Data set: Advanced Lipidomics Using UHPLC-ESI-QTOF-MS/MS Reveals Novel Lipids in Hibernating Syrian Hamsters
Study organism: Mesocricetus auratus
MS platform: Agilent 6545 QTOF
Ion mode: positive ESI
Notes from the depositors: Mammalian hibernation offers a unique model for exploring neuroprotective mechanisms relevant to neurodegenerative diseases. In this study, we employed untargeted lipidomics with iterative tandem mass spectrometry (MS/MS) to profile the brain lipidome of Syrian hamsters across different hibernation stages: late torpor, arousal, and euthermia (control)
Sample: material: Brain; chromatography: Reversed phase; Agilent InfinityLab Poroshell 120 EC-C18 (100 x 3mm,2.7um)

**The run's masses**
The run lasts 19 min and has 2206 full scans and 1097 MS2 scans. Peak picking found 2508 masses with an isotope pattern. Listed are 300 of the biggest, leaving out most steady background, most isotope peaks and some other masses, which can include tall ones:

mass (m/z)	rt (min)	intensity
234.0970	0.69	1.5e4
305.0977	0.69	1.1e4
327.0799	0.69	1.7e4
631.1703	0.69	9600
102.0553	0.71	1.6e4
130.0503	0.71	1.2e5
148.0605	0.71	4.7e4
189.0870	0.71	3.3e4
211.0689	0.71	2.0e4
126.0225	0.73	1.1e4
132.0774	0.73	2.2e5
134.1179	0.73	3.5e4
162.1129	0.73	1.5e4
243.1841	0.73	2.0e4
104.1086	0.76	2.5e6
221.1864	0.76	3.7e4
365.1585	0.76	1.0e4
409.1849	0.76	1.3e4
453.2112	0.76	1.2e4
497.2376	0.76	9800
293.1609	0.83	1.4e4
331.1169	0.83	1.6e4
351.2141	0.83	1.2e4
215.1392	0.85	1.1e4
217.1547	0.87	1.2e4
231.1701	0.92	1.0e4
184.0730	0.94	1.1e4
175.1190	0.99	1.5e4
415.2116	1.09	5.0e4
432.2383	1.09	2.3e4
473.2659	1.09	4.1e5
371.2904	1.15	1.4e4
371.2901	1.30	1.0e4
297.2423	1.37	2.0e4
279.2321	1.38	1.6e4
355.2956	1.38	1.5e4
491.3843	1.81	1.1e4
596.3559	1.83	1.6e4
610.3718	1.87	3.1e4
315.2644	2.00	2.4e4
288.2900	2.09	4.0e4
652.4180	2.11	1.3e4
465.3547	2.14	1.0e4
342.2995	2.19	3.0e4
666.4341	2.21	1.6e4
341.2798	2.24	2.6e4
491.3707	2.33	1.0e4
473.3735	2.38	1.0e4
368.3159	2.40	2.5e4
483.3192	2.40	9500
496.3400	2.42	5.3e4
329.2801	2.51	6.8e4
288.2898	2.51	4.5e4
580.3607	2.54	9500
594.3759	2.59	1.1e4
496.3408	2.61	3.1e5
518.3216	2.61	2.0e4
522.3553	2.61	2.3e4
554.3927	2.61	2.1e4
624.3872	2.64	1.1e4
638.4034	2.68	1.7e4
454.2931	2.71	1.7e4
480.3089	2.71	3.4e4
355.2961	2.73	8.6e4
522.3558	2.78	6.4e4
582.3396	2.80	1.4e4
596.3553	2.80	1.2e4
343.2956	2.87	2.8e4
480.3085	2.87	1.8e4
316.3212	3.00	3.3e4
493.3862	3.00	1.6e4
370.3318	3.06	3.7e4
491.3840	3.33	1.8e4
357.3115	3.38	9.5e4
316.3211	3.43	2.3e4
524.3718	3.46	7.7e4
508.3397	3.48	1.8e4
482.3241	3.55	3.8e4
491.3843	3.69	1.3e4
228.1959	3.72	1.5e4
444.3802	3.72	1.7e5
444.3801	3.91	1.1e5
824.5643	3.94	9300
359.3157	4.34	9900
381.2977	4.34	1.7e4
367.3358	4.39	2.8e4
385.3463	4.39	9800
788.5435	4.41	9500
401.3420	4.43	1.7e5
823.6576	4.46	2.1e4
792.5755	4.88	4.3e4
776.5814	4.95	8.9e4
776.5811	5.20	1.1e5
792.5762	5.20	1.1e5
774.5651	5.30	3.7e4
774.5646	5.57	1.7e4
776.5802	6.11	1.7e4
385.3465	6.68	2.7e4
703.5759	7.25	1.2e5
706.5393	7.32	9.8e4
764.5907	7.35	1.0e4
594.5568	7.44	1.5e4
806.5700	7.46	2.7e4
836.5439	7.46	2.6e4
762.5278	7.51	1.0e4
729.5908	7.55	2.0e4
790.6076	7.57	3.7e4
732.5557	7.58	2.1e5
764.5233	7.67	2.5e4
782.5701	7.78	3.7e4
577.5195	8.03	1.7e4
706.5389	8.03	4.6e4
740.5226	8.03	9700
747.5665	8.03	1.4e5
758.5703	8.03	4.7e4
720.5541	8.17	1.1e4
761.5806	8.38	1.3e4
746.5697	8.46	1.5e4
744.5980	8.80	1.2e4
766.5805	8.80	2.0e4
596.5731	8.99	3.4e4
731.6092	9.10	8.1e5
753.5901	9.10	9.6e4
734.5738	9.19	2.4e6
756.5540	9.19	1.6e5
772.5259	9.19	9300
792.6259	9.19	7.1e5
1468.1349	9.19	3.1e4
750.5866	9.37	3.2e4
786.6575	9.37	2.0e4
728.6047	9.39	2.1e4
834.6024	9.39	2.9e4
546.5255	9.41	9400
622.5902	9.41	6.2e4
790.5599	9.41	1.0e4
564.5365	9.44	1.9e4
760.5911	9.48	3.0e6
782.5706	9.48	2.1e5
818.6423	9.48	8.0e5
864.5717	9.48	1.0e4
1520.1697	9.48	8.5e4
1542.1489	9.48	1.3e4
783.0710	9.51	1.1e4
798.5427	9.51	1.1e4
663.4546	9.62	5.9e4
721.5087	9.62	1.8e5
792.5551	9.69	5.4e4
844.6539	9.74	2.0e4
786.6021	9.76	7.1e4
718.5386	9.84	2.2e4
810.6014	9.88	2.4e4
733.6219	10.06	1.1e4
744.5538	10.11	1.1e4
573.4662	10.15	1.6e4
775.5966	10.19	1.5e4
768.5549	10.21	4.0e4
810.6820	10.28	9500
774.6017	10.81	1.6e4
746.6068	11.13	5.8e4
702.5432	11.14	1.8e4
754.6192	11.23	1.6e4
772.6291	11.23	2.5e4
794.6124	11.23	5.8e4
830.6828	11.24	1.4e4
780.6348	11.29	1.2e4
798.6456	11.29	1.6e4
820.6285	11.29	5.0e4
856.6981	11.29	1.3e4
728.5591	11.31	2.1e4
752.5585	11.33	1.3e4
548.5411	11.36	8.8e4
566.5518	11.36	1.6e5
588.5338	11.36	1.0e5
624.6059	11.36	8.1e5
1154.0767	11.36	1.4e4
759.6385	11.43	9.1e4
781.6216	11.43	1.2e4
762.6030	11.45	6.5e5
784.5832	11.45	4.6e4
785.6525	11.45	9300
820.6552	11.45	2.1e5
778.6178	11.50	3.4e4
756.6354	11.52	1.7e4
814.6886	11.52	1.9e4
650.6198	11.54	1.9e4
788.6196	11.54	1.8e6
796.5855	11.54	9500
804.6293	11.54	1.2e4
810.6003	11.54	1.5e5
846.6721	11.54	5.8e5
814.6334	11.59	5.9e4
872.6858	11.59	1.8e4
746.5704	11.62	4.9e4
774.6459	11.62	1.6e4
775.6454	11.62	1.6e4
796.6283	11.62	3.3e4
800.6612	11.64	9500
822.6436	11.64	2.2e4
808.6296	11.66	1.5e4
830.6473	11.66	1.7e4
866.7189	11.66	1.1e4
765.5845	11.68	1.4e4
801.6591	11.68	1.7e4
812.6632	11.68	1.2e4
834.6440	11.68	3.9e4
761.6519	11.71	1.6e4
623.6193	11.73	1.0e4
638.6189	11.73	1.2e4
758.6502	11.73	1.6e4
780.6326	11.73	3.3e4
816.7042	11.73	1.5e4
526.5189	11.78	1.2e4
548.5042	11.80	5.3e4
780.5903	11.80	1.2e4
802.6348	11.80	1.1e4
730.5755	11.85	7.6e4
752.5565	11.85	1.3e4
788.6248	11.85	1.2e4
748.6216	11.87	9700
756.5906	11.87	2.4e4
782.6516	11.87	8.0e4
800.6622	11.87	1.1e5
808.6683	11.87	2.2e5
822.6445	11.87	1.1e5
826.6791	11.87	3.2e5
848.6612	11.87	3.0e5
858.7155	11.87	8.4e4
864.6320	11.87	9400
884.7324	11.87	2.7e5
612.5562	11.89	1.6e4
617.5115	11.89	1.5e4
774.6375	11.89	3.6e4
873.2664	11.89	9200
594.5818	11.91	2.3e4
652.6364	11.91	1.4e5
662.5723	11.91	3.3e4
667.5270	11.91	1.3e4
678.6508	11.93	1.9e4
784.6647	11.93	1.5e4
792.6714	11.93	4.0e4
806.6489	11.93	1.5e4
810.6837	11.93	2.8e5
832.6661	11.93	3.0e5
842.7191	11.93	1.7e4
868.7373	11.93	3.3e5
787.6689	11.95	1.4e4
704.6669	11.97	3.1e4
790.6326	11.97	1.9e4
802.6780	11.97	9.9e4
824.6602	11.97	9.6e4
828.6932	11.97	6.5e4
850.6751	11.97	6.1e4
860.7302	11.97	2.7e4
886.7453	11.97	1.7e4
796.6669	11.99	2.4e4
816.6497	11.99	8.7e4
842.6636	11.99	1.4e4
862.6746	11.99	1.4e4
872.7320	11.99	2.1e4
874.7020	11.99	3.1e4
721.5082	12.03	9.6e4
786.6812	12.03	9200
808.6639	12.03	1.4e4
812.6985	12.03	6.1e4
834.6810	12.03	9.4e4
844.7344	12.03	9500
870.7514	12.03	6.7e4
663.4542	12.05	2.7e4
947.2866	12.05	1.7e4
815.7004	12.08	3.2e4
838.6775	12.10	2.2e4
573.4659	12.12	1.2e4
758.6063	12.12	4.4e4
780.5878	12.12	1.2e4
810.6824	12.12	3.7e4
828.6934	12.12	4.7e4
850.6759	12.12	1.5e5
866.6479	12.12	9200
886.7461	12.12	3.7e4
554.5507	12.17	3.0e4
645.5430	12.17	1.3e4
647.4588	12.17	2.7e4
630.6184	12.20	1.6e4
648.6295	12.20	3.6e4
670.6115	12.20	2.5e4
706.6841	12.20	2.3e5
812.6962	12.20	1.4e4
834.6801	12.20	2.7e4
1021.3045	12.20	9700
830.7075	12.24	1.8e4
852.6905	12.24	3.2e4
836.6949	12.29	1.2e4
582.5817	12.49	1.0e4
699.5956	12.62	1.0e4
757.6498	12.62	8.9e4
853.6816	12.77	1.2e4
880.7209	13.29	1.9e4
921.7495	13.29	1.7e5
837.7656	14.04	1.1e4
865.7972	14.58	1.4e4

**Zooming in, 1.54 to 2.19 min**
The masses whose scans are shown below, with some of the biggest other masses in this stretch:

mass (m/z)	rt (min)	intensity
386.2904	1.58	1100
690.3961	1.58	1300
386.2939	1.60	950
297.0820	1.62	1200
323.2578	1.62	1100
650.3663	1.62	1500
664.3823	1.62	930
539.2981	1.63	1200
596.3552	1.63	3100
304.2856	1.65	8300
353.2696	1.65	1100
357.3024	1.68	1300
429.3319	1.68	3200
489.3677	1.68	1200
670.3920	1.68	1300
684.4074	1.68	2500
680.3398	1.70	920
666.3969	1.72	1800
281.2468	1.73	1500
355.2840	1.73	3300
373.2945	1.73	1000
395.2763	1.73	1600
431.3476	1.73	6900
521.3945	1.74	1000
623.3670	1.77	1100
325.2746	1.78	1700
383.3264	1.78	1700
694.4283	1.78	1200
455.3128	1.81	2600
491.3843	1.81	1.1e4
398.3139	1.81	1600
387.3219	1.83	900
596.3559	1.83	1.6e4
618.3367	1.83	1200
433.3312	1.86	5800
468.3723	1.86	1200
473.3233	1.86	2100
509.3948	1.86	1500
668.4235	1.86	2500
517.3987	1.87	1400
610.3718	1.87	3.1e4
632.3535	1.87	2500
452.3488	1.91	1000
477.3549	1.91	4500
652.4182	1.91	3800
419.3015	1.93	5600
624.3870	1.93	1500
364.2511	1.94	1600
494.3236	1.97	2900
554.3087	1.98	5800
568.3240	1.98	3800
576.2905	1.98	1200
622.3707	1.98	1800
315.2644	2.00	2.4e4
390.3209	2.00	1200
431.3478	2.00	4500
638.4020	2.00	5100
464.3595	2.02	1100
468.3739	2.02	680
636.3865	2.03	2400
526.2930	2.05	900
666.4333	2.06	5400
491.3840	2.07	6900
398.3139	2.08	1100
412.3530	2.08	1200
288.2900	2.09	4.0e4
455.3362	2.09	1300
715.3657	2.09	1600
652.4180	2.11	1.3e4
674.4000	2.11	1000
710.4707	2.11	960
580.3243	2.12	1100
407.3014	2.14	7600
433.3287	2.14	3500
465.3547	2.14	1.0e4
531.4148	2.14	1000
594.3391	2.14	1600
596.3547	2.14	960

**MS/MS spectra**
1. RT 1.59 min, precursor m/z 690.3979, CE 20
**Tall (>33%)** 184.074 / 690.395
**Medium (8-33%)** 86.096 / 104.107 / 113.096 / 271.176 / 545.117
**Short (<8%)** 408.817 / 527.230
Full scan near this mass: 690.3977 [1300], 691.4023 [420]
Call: Low-mass fragments fit 104.107 C5H14NO+, 86.096 C5H12N+. Often a marker: 104.107 (choline); isomers are possible. Tentative formulas, best first: C34H61NO11P+ 0.18.

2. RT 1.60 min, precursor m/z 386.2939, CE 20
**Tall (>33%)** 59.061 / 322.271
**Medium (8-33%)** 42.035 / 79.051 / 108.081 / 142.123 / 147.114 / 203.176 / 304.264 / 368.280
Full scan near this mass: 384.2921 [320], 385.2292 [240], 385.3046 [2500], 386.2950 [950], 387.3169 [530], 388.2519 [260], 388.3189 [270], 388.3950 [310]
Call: Precursor loses H2O to 368.280. Low-mass fragments fit 59.061 C2H7N2+, 42.035 C2H4N+.

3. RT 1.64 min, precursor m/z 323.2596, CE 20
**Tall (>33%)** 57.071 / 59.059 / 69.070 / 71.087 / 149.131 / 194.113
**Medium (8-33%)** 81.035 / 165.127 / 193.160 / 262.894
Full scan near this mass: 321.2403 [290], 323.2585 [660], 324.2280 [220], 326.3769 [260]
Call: Low-mass fragments fit 71.087 C5H11+, 69.070 C5H9+, 59.059 C2H7N2+, 57.071 C4H9+.

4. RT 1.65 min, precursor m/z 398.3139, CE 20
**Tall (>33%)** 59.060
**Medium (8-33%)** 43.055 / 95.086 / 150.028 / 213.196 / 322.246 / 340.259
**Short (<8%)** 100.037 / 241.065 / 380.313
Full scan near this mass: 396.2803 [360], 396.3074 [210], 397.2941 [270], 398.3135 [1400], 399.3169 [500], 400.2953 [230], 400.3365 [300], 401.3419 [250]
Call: Low-mass fragments fit 59.060 C2H7N2+, 43.055 C3H7+. Tentative formulas, best first: C20H40N5O3+ 0.15.

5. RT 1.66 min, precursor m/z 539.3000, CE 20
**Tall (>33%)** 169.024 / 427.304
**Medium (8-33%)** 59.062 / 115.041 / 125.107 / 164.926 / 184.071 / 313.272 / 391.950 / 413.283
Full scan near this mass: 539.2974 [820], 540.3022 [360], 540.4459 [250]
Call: Low-mass fragments fit 59.062 C2H7N2+.

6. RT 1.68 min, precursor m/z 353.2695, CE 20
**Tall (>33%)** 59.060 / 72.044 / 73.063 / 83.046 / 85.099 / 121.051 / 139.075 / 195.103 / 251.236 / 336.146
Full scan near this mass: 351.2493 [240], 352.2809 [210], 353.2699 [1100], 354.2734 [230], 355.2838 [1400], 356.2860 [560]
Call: Low-mass fragments fit 85.099 C6H13+, 72.044 C3H6NO+, 59.060 C2H7N2+.

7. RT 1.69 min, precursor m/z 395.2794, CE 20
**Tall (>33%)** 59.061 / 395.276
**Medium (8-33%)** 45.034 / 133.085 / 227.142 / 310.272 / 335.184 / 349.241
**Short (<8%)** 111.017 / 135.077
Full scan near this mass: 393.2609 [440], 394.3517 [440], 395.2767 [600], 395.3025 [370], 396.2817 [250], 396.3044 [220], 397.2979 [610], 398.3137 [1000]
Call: Low-mass fragments fit 59.061 C2H7N2+, 45.034 C2H5O+.

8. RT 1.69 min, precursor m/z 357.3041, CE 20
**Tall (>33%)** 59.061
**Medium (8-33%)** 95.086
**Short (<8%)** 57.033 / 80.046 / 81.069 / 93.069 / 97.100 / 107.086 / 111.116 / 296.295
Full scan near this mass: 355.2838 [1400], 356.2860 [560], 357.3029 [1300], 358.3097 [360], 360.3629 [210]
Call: Low-mass fragments fit 111.116 C8H15+, 107.086 C8H11+, 97.100 C7H13+, 95.086 C7H11+, 59.061 C2H7N2+, 57.033 C3H5O+.

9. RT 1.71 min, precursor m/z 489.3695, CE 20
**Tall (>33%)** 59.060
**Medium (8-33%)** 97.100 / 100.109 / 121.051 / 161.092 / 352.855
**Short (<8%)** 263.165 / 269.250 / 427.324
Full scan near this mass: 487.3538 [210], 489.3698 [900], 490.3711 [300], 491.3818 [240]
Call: Low-mass fragments fit 97.100 C7H13+, 59.060 C2H7N2+. Tentative formulas, best first: C29H49N2O4+ 0.42.

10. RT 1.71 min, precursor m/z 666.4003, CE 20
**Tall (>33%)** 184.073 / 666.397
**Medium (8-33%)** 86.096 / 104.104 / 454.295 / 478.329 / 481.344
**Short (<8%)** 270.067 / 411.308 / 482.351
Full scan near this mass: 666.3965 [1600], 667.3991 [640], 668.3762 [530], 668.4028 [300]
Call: Tentatively the lipid PC 24:2;O3 (C32H60NO11P, [M+H]+).
Peak formulas, by exact mass:
  86.096 C5H12N+
  411.308 C24H43O5+
  478.329 C24H49NO6P+
  481.344 C28H50O4P+
  666.397 C32H61NO11P+ precursor

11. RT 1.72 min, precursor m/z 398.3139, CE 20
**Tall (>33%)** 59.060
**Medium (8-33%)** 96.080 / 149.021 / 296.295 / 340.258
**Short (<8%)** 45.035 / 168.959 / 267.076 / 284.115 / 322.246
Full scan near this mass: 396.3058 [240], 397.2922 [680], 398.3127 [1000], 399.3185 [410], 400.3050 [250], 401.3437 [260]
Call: Low-mass fragments fit 59.060 C2H7N2+, 45.035 C2H5O+. Tentative formulas, best first: C20H40N5O3+ 0.36.

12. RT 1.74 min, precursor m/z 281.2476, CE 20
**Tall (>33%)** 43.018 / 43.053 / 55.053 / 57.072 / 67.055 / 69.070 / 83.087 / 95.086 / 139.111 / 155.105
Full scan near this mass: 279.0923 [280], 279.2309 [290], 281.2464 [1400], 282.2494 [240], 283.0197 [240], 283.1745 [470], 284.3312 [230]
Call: Ion C18H33O2+, likely [M+H]+ of C18H32O2; structure open.
Peak formulas, by exact mass:
  43.018 C2H3O+
  43.053 C3H7+
  55.053 C4H7+
  67.055 C5H7+
  69.070 C5H9+
  95.086 C7H11+
  139.111 C9H15O+
  155.105 C9H15O2+

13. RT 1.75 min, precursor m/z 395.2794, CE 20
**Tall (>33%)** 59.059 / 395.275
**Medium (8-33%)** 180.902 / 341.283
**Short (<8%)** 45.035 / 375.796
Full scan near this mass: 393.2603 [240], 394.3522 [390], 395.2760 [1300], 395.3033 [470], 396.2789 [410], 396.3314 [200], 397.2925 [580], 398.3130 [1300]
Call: Low-mass fragments fit 59.059 C2H7N2+, 45.035 C2H5O+.

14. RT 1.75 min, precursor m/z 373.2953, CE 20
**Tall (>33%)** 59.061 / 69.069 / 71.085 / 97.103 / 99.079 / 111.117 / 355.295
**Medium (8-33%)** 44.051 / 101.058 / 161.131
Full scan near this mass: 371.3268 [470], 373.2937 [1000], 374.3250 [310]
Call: Low-mass fragments fit 111.117 C8H15+, 97.103 C7H13+, 71.085 C5H11+, 69.069 C5H9+, 59.061 C2H7N2+, 44.051 C2H6N+. Tentative formulas, best first: C22H37N4O+ 0.14.

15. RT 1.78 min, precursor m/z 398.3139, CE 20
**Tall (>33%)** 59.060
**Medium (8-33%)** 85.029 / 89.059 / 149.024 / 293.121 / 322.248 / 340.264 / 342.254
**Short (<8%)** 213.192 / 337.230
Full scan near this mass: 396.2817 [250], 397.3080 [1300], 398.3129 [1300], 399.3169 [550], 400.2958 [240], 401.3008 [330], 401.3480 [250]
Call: Precursor loses C4H8 to 342.254. Low-mass fragments fit 89.059 C4H9O2+, 85.029 C4H5O2+, 59.060 C2H7N2+. Often a marker: 89.059 (polyethylene glycol unit); isomers are possible.

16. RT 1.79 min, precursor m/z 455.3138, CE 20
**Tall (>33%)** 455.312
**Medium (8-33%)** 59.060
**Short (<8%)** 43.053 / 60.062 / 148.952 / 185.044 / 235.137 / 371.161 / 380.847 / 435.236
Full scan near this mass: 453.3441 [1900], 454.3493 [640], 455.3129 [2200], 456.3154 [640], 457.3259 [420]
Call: Low-mass fragments fit 59.060 C2H7N2+, 43.053 C3H7+.

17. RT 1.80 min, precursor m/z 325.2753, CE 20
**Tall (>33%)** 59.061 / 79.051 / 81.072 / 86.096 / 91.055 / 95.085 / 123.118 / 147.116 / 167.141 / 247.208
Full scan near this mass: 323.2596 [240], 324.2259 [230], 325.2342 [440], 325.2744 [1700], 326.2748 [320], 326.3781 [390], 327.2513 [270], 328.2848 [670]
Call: Low-mass fragments fit 123.118 C9H15+, 86.096 C5H12N+, 59.061 C2H7N2+. Often a marker: 86.096 (leucine or isoleucine immonium); isomers are possible.

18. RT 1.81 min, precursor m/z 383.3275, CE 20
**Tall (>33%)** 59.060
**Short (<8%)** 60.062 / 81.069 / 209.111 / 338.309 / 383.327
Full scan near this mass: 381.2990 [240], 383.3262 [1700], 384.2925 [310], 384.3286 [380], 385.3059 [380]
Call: Tentative formulas, best first: C22H43N2O3+ 0.81. Top candidate: [M+H]+ of C22H42N2O3. Assuming C22H43N2O3+: peaks explained: 81.069 C6H9+, 59.060 C2H7N2+.

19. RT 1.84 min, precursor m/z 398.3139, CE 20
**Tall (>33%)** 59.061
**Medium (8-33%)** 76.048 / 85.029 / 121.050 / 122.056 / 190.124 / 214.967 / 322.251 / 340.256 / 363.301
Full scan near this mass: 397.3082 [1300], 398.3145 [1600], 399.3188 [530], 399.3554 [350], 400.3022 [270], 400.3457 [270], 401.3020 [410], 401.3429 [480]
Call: Low-mass fragments fit 85.029 C4H5O2+, 59.061 C2H7N2+. Tentative formulas, best first: C20H40N5O3+ 0.13.

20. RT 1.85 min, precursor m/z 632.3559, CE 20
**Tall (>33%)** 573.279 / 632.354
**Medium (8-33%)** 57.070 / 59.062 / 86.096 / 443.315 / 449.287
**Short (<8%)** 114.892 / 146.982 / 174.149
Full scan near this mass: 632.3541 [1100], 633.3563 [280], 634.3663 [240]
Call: Likely the lipid PC 21:1;O2 (C29H56NO10P, [M+Na]+).
Peak formulas, by exact mass:
  57.070 C4H9+
  86.096 C5H12N+
  174.149 C9H20NO2+
  573.279 C26H47NaO10P+ (loss of C3H9N)
  632.354 C29H56NNaO10P+ precursor

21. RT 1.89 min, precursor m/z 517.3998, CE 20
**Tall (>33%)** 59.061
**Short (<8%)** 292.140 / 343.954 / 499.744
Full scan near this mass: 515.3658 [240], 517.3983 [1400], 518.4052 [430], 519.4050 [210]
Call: Low-mass fragments fit 59.061 C2H7N2+. Tentative formulas, best first: C31H53N2O4+ 0.12.

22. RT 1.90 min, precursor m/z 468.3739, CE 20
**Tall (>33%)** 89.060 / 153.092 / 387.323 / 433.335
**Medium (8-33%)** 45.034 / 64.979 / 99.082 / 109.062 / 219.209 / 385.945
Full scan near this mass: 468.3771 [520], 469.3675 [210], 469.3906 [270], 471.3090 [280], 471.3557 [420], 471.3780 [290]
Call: Precursor loses H2O + NH3 to 433.335. Low-mass fragments fit 99.082 C6H11O+, 89.060 C4H9O2+, 45.034 C2H5O+. Often a marker: 89.060 (polyethylene glycol unit); isomers are possible.

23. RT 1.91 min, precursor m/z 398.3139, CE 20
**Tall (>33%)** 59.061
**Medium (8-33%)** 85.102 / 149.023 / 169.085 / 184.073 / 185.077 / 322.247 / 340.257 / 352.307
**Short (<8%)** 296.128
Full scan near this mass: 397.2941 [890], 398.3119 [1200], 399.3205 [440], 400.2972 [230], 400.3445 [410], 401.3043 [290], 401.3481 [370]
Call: Precursor loses CH2O2 to 352.307. Low-mass fragments fit 85.102 C6H13+, 59.061 C2H7N2+. Tentative formulas, best first: C20H40N5O3+ 0.44.

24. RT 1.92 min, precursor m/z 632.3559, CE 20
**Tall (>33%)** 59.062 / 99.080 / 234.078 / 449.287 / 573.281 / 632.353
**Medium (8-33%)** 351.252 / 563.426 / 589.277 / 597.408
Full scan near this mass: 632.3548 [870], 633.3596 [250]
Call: Likely the lipid PC 21:1;O2 (C29H56NO10P, [M+Na]+). A better scan would help confirm this.
Peak formulas, by exact mass:
  99.080 C6H11O+
  573.281 C26H47NaO10P+ (loss of C3H9N)
  632.353 C29H56NNaO10P+ precursor

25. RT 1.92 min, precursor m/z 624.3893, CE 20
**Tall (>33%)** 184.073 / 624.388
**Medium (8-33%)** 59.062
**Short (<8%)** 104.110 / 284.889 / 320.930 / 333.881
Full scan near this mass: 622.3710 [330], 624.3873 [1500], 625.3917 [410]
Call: Tentatively the lipid PC 22:1;O2 (C30H59NO10P, [M]+).
Peak formulas, by exact mass:
  184.073 C5H15NO4P+
  624.388 C30H59NO10P+ precursor

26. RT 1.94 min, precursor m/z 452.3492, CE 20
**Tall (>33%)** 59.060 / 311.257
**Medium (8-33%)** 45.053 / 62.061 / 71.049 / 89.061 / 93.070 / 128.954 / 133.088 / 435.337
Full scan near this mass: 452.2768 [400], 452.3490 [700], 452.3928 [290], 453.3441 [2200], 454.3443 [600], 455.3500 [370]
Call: Low-mass fragments fit 89.061 C4H9O2+, 62.061 C2H8NO+, 59.060 C2H7N2+. Often a marker: 89.061 (polyethylene glycol unit); isomers are possible.

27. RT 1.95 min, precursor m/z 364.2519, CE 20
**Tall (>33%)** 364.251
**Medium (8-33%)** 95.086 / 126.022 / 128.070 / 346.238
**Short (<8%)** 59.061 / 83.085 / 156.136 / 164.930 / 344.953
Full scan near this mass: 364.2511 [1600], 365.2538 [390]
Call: Tentatively Tau-C16:0, CCCCCCCCCCCCCCCC(=O)NCCS(=O)(=O)O or a related isomer (C18H37NO4S, [M+H]+).
Peak formulas, by exact mass:
  83.085 C6H11+
  95.086 C7H11+
  126.022 C2H8NO3S+
  128.070 C6H10NO2+
  346.238 C18H36NO3S+ (loss of H2O)
  364.251 C18H38NO4S+ precursor

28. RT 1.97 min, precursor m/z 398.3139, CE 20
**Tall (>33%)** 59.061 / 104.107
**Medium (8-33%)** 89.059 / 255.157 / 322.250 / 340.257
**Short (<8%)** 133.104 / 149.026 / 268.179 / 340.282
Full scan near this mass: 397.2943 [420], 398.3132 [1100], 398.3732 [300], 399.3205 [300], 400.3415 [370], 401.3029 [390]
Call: Low-mass fragments fit 104.107 C5H14NO+, 89.059 C4H9O2+, 59.061 C2H7N2+. Often a marker: 104.107 (choline); isomers are possible. Tentative formulas, best first: C20H40N5O3+ 0.34.

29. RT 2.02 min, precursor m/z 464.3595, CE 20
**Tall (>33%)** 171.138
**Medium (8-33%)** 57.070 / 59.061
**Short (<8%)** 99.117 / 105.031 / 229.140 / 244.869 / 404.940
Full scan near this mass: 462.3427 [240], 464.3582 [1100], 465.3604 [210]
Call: Best ion formula, uncertain: C24H50NO7+. The call may need more than this one scan.
Peak formulas, by exact mass:
  57.070 C4H9+
  99.117 C7H15+
  171.138 C10H19O2+
Candidates for C24H46O7 [M+NH4]+, with the chance of each:
  Tetraethylene glycol di(2-ethylhexanoate), CCCCC(CC)C(=O)OCCOCCOCCOCCOC(=O)C(CC)CCCC, p=0.42
  2-[2-[2-(2-octanoyloxyethoxy)ethoxy]ethoxy]ethyl octanoate, CCCCCCCC(=O)OCCOCCOCCOCCOC(=O)CCCCCCC, p=0.03
  something else, p=0.55

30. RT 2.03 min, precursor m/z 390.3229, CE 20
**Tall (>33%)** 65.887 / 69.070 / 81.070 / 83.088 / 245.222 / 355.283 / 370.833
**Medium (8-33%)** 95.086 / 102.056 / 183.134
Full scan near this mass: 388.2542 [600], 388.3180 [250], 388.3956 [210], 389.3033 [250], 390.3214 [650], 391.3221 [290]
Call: Best ion formula, uncertain: C21H44NO5+.
Peak formulas, by exact mass:
  69.070 C5H9+
  81.070 C6H9+
  95.086 C7H11+
  355.283 C21H39O4+ (loss of H2O + NH3)

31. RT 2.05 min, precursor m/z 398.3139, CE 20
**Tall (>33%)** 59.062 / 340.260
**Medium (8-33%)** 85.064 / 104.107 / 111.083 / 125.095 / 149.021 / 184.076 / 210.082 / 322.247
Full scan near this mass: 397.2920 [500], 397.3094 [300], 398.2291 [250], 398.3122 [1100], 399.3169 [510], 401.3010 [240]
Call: Low-mass fragments fit 104.107 C5H14NO+, 59.062 C2H7N2+. Often a marker: 104.107 (choline); isomers are possible.

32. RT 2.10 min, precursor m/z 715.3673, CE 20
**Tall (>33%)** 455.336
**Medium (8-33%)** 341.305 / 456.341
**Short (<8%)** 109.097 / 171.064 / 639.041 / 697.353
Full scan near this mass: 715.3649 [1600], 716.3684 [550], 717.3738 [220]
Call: Tentative formulas, best first: C34H55N2O14+ 0.41.

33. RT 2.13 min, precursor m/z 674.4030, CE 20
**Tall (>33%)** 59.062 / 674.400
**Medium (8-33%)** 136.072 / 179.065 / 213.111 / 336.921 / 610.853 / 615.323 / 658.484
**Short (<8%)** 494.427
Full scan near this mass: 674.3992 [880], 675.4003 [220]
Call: Precursor loses C3H9N to 615.323. Low-mass fragments fit 59.062 C2H7N2+.

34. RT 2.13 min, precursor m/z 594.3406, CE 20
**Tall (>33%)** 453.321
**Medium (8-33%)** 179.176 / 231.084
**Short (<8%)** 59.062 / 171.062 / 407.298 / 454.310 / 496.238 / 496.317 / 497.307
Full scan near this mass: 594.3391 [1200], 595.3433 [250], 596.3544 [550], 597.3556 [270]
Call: Best ion formula, uncertain: C28H53NO10P+.
Peak formulas, by exact mass:
  231.084 C10H15O6+
  407.298 C21H43O7+
  453.321 C26H45O6+

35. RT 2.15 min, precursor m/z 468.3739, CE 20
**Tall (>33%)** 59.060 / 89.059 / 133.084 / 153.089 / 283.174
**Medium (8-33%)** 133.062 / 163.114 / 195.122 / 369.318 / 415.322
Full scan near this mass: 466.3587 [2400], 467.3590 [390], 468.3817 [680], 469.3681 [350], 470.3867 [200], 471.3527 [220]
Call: Low-mass fragments fit 89.059 C4H9O2+, 59.060 C2H7N2+. Often a marker: 89.059 (polyethylene glycol unit); isomers are possible.

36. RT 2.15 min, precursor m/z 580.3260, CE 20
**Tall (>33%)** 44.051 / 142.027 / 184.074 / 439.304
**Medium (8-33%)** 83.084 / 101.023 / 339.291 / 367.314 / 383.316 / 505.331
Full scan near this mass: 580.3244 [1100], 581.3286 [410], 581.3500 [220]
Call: Best ion formula, uncertain: C27H51NO10P+.
Peak formulas, by exact mass:
  44.051 C2H6N+
  83.084 C6H11+
  101.023 C4H5O3+
  339.291 C21H39O3+
  383.316 C23H43O4+
  439.304 C25H43O6+

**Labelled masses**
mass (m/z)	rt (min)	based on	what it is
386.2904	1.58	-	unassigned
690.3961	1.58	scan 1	unassigned
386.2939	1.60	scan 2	unassigned
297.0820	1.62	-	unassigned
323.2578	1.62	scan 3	unassigned
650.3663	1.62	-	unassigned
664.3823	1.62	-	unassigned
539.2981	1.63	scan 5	unassigned
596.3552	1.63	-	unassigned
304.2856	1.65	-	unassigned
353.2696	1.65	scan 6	unassigned
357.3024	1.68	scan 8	unassigned
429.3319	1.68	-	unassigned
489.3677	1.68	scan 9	unassigned
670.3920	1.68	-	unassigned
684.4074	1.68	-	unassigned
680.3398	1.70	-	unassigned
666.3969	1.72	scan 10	tentatively PC 24:2;O3, C32H60NO11P [M+H]+
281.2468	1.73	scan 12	probably C18H32O2 [M+H]+
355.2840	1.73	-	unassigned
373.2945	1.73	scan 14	unassigned
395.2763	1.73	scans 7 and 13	unassigned
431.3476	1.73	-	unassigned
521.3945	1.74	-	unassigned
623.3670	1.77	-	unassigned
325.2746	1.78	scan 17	unassigned
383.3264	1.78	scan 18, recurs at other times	unassigned (perhaps background, or a peak's tail)
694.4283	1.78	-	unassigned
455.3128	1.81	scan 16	unassigned
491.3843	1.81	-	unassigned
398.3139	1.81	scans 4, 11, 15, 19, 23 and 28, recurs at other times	unassigned (perhaps background, or a peak's tail)
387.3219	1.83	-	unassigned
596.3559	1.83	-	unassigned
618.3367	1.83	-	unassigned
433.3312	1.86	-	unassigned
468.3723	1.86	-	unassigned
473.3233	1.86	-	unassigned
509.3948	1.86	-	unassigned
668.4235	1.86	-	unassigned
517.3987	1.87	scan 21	unassigned
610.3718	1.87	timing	probably [M+H]+ of the molecule that gives 632.3535 (likely PC 21:1;O2)
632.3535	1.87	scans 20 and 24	likely PC 21:1;O2, C29H56NO10P [M+Na]+
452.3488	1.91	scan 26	unassigned
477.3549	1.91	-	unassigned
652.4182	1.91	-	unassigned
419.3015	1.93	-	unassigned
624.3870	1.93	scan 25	tentatively PC 22:1;O2, C30H59NO10P [M]+
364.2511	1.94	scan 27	tentatively Tau-C16:0 or an isomer, C18H37NO4S [M+H]+
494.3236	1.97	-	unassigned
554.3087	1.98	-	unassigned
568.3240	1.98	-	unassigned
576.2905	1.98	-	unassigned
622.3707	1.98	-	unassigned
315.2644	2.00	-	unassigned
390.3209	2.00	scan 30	tentatively C21H44NO5+
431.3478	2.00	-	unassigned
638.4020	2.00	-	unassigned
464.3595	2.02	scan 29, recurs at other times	tentatively C24H50NO7+ (perhaps background, or a peak's tail)
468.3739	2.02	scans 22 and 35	unassigned
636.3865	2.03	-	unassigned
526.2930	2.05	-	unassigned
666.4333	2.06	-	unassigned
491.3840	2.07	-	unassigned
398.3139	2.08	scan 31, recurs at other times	unassigned (perhaps background, or a peak's tail)
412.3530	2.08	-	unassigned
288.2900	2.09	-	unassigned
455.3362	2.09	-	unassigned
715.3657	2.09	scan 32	unassigned
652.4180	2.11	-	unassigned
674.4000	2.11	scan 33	unassigned
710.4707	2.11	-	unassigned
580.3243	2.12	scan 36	tentatively C27H51NO10P+
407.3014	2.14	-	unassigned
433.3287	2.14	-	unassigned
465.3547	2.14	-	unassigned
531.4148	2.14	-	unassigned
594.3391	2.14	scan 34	tentatively C28H53NO10P+
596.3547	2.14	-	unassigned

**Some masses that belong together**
- At 1.87 min, 2 masses probably come from one molecule, likely PC 21:1;O2 (C29H56NO10P): 632.3535 [M+Na]+ and 610.3718 [M+H]+.